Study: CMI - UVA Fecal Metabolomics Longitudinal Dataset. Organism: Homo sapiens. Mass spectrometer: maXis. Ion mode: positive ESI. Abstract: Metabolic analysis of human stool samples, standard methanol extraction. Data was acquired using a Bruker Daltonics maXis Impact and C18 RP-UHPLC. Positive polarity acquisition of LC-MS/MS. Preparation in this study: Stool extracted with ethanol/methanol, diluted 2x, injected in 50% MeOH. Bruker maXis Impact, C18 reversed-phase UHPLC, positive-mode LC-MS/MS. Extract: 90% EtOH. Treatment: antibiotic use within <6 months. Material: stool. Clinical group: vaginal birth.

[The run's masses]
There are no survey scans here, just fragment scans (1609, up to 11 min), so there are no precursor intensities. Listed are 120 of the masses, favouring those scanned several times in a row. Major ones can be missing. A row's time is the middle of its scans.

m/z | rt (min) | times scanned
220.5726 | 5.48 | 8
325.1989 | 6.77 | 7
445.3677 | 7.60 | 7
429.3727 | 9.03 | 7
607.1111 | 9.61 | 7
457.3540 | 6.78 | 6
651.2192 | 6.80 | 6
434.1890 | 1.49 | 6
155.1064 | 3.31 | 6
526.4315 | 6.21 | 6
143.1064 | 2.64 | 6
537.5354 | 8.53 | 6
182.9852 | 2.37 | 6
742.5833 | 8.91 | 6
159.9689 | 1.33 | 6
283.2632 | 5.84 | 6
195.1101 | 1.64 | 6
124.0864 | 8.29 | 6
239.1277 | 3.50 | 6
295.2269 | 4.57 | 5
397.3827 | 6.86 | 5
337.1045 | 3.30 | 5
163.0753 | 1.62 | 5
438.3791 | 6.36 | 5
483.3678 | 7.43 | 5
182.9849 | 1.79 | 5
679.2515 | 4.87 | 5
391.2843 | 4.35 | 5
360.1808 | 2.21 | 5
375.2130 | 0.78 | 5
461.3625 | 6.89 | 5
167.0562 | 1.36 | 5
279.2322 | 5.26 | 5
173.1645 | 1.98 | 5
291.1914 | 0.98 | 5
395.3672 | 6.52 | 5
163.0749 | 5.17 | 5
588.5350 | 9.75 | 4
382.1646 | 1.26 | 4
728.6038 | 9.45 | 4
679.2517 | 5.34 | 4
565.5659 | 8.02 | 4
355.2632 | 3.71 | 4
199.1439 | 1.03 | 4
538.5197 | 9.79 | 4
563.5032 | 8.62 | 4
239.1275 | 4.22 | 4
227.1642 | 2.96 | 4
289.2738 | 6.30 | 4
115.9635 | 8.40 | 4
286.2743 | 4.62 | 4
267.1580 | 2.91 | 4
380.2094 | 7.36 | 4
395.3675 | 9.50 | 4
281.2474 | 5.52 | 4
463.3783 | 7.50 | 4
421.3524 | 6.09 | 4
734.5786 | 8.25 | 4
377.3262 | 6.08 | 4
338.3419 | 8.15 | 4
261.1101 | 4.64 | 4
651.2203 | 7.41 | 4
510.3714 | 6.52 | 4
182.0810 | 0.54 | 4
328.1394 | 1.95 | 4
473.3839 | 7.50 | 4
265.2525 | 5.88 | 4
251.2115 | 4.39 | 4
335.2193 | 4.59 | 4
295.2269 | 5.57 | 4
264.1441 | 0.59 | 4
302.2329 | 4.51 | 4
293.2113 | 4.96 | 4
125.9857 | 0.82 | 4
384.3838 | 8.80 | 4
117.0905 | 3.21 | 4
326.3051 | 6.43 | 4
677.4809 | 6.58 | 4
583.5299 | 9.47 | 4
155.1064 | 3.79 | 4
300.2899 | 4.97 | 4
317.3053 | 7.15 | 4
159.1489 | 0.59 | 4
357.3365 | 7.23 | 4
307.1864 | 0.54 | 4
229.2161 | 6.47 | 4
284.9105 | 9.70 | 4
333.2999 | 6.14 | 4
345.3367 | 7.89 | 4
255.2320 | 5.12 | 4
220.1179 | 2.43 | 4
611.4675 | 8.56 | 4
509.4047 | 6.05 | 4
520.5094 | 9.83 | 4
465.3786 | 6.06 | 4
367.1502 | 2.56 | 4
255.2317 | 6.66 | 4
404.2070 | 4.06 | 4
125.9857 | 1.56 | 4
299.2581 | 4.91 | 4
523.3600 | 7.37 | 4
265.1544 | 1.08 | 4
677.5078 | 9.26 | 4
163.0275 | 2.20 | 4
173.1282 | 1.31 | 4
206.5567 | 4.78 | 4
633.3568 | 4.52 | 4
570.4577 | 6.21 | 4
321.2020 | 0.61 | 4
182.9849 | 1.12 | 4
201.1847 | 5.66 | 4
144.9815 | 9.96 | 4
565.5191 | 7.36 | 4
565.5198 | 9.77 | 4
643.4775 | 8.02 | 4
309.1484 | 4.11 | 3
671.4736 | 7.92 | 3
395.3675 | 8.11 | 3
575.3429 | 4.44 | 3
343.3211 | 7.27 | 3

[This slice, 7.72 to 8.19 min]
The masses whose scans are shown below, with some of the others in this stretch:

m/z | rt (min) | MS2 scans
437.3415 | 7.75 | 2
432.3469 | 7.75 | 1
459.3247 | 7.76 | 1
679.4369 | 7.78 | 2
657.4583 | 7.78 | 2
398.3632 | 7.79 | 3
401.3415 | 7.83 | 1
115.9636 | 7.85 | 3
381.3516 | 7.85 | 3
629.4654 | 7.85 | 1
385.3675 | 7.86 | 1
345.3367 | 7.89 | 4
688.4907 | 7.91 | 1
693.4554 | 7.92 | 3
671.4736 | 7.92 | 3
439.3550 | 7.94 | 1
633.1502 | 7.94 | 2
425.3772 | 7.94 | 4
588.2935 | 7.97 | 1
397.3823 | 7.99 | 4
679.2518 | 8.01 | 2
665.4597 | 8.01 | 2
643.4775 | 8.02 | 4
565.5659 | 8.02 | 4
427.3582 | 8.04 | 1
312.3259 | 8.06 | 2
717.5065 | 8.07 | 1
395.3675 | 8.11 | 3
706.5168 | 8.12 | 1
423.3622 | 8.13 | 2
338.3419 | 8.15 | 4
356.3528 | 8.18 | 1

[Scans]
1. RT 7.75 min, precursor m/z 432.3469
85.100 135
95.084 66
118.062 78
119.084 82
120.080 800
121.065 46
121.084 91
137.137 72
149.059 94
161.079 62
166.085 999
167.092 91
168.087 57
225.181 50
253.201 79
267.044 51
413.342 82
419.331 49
Composition C27H46NO3+; not identified further.
Peak formulas, by exact mass: 166.085 = C9H12NO2+; 149.059 = C9H9O2+; 121.065 = C8H9O+; 120.080 = C8H10N+

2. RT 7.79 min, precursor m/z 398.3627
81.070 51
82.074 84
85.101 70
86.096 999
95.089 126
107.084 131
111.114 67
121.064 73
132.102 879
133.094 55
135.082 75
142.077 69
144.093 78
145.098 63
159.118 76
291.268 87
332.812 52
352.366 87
Ion C24H48NO3+, likely [M+H]+ of C24H47NO3; structure open. Likely class: Carboxylic acids and derivatives.
Peak formulas, by exact mass: 132.102 = C6H14NO2+; 121.064 = C8H9O+; 86.096 = C5H12N+; 85.101 = C6H13+; 81.070 = C6H9+

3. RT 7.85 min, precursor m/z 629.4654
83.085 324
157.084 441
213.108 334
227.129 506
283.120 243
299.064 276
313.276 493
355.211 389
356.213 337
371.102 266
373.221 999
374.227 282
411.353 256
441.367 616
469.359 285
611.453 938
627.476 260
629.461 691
Neutral losses: H2O to 611.453. Low-mass fragments fit 83.085 C6H11+.

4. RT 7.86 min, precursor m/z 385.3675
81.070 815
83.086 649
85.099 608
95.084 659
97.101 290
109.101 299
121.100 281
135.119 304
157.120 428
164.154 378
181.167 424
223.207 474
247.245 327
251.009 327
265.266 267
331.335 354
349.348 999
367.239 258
Neutral losses: 3 H2O to 331.335. Low-mass fragments fit 109.101 C8H13+, 97.101 C7H13+, 83.086 C6H11+.

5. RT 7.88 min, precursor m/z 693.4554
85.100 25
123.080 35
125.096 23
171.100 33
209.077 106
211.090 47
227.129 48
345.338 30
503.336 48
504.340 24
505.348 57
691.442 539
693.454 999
Composition C37H66NaO10+; not identified further. This ion alone may not settle the call.

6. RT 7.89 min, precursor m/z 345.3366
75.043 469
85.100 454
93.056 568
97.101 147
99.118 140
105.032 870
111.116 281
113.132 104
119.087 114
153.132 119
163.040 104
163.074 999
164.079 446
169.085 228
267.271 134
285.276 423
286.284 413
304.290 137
Tentative composition C21H45O3+.

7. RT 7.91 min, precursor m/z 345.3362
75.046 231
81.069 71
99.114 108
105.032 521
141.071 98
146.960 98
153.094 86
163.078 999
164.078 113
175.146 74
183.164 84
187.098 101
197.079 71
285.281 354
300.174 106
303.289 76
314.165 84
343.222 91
Tentative composition C21H45O3+. Much of the strong signal is not assigned to this ion.

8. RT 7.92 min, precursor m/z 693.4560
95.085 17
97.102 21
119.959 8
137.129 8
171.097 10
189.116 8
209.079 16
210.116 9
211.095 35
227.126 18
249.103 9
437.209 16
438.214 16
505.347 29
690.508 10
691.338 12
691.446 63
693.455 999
Composition C37H66NaO10+; not identified further. This scan alone may not settle the call.

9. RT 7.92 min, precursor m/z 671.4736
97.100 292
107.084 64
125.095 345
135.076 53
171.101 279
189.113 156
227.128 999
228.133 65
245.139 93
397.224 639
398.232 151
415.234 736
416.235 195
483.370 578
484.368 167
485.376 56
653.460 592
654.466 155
Tentative composition C37H67O10+. This ion alone may not settle the call.

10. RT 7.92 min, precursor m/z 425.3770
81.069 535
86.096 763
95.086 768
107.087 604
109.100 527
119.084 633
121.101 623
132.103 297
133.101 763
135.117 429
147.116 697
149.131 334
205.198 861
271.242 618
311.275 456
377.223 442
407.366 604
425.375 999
Neutral losses: H2O to 407.366. Low-mass fragments fit 147.116 C11H15+, 133.101 C10H13+, 121.101 C9H13+, 86.096 C5H12N+. Possible markers: 86.096 (leucine or isoleucine immonium).

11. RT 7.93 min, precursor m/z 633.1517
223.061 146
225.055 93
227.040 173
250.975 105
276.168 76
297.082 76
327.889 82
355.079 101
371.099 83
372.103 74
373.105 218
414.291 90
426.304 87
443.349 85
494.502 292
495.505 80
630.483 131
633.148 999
Unassigned.

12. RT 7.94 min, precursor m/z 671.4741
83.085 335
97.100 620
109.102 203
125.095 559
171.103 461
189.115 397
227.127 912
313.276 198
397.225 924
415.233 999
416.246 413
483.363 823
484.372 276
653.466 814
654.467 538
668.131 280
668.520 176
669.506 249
Low-mass fragments fit 125.095 C8H13O+. Ranked ion formulas (unconfirmed): C38H63N4O6+, score 0.19.

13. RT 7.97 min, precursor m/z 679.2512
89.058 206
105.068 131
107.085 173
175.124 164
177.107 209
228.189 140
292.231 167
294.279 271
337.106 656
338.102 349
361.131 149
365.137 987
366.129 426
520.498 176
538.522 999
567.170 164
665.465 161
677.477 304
Low-mass fragments fit 107.085 C8H11+.

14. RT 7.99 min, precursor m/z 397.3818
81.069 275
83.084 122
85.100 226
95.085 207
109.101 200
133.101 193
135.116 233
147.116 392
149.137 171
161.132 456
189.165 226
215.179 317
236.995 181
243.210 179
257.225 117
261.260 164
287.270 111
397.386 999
Low-mass fragments fit 161.132 C12H17+, 147.116 C11H15+, 133.101 C10H13+, 109.101 C8H13+, 95.085 C7H11+. Ranked ion formulas (unconfirmed): C29H49+, score 0.30.

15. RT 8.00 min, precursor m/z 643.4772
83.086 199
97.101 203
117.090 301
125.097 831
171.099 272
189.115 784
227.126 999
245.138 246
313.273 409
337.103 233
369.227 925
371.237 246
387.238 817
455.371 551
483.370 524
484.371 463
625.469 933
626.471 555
Tentative composition C36H67O9+.

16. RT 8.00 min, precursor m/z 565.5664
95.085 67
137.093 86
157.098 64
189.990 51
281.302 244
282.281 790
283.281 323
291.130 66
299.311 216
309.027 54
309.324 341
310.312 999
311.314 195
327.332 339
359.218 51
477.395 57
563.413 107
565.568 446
Composition C36H73N2O2+; not identified further. This scan alone may not settle the call.

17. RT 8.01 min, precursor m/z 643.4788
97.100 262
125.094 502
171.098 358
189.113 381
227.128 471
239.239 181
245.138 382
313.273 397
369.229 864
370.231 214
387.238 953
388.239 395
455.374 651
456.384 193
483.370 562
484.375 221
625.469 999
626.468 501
Tentative composition C36H67O9+. This scan alone may not settle the call.

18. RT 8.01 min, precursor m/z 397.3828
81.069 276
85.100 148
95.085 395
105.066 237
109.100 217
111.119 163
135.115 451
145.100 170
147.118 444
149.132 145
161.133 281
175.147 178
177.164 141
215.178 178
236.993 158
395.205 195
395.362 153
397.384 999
Composition C29H49+; not identified further.

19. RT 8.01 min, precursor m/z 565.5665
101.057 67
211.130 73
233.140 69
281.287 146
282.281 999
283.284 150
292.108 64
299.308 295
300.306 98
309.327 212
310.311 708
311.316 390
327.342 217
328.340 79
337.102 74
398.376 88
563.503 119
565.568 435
Composition C36H73N2O2+; not identified further. This scan alone may not settle the call.

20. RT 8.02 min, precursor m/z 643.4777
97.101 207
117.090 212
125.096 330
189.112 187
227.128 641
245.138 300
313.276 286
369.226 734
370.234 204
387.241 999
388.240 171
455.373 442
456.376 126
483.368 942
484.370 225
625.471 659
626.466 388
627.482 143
Composition C36H67O9+; not identified further.

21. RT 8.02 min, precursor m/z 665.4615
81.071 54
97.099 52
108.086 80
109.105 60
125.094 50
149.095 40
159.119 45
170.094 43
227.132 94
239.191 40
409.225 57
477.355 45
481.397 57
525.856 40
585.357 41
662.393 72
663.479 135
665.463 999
Low-mass fragments fit 149.095 C10H13O+.

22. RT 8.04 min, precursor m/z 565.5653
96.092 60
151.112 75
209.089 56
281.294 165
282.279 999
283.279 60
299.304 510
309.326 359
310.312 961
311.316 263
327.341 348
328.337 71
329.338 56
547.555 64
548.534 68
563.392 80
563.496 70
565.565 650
Composition C36H73N2O2+; not identified further. This scan alone may not settle the call.

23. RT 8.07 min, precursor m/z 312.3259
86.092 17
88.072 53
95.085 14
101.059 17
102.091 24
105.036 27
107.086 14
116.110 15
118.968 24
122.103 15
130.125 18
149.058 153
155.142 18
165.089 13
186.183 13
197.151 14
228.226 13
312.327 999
Low-mass fragments fit 155.142 C10H19O+, 102.091 C5H12NO+, 101.059 C5H9O2+, 95.085 C7H11+.

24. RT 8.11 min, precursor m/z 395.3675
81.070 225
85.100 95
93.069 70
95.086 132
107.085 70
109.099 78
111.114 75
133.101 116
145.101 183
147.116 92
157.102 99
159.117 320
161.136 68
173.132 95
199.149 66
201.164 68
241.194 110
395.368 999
Ion C29H47+, likely [M+H-2H2O]+ of C29H50O2; structure open. Likely class: Steroids and steroid derivatives.
Peak formulas, by exact mass: 395.368 = C29H47+ (precursor); 241.194 = C18H25+; 201.164 = C15H21+; 173.132 = C13H17+; 159.117 = C12H15+; 147.116 = C11H15+; 145.101 = C11H13+; 133.101 = C10H13+; 107.085 = C8H11+; 95.086 = C7H11+; 93.069 = C7H9+; 85.100 = C6H13+; 81.070 = C6H9+

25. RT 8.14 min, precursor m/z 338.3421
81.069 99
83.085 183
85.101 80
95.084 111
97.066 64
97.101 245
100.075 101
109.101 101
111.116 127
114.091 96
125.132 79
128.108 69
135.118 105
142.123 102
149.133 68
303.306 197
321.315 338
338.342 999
Tentatively the lipid FA 22:1 amide (C22H43NO, [M+H]+).
Peak formulas, by exact mass: 338.342 = C22H44NO+ (precursor); 321.315 = C22H41O+ (NH3 lost); 149.133 = C11H17+; 142.123 = C8H16NO+; 125.132 = C9H17+; 114.091 = C6H12NO+; 111.116 = C8H15+; 109.101 = C8H13+; 100.075 = C5H10NO+; 97.101 = C7H13+; 85.101 = C6H13+; 83.085 = C6H11+; 81.069 = C6H9+

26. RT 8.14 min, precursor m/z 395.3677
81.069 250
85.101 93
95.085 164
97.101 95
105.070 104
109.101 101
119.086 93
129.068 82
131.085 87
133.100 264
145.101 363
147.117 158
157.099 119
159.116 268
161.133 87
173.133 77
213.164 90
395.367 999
Tentative composition C29H47+. Likely class: Steroids and steroid derivatives.
Chance of each structure: Ikshusterol, CCC(CCC(C)C1CCC2C3C(O)C=C4CC(O)CCC4(C)C3CCC12C)C(C)C as [M+H-2H2O]+: 19%; Stigmast-4-ene-3,6-diol, CCC(CCC(C)C1CCC2C3CC(O)C4=CC(O)CCC4(C)C3CCC12C)C(C)C as [M+H-2H2O]+: 4%; CCC(CCC(C)C1CCC2C3C=CC4=CC=CCC4(C)C3CCC12C)C(C)C as [M+H]+: 4%; not listed: 73%
Peak formulas, by exact mass: 395.367 = C29H47+ (precursor); 213.164 = C16H21+; 173.133 = C13H17+; 161.133 = C12H17+; 159.116 = C12H15+; 147.117 = C11H15+; 145.101 = C11H13+; 133.100 = C10H13+; 131.085 = C10H11+; 119.086 = C9H11+; 109.101 = C8H13+; 105.070 = C8H9+; 97.101 = C7H13+; 95.085 = C7H11+; 85.101 = C6H13+; 81.069 = C6H9+

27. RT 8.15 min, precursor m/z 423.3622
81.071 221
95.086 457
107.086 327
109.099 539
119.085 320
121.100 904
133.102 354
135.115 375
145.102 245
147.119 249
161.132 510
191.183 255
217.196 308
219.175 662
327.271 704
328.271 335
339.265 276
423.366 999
Low-mass fragments fit 161.132 C12H17+, 119.085 C9H11+.

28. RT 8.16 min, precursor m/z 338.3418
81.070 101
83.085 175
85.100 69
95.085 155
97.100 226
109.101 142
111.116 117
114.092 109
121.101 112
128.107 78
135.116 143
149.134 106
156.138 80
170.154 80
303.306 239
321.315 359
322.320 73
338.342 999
Composition C22H44NO+; not identified further. Likely class: Fatty Acyls.
Peak formulas, by exact mass: 338.342 = C22H44NO+ (precursor); 170.154 = C10H20NO+; 156.138 = C9H18NO+; 135.116 = C10H15+; 128.107 = C7H14NO+; 121.101 = C9H13+; 114.092 = C6H12NO+; 111.116 = C8H15+; 109.101 = C8H13+; 95.085 = C7H11+; 85.100 = C6H13+; 83.085 = C6H11+; 81.070 = C6H9+

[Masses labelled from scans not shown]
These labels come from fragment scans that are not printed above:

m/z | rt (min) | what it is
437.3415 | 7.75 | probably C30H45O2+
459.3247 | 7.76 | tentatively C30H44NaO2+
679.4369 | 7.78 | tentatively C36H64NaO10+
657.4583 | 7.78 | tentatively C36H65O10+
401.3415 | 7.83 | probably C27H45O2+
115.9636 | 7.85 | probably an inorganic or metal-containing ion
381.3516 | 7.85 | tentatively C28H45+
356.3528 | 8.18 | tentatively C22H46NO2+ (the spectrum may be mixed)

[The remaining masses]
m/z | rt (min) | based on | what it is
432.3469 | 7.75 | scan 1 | C27H46NO3+
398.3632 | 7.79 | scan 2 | probably C24H47NO3 [M+H]+
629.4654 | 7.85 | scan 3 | not assigned
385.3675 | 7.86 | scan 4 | not assigned
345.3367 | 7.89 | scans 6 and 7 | tentatively C21H45O3+
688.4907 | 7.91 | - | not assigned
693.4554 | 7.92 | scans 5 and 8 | probably C37H66NaO10+
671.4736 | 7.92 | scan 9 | tentatively C37H67O10+
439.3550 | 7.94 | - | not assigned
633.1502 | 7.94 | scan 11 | not assigned
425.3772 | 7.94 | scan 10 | not assigned
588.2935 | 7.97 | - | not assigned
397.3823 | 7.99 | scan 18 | probably C29H49+
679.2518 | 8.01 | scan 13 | not assigned
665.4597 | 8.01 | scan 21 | not assigned
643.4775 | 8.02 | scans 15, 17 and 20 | tentatively C36H67O9+
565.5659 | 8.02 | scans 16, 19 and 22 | probably C36H73N2O2+
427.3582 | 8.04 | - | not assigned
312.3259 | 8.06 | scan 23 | not assigned
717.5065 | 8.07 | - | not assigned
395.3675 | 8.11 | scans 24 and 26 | probably C29H50O2 [M+H-2H2O]+
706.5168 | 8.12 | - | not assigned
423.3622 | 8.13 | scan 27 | not assigned
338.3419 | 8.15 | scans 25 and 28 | tentatively FA 22:1 amide, C22H43NO [M+H]+, usually a lab contaminant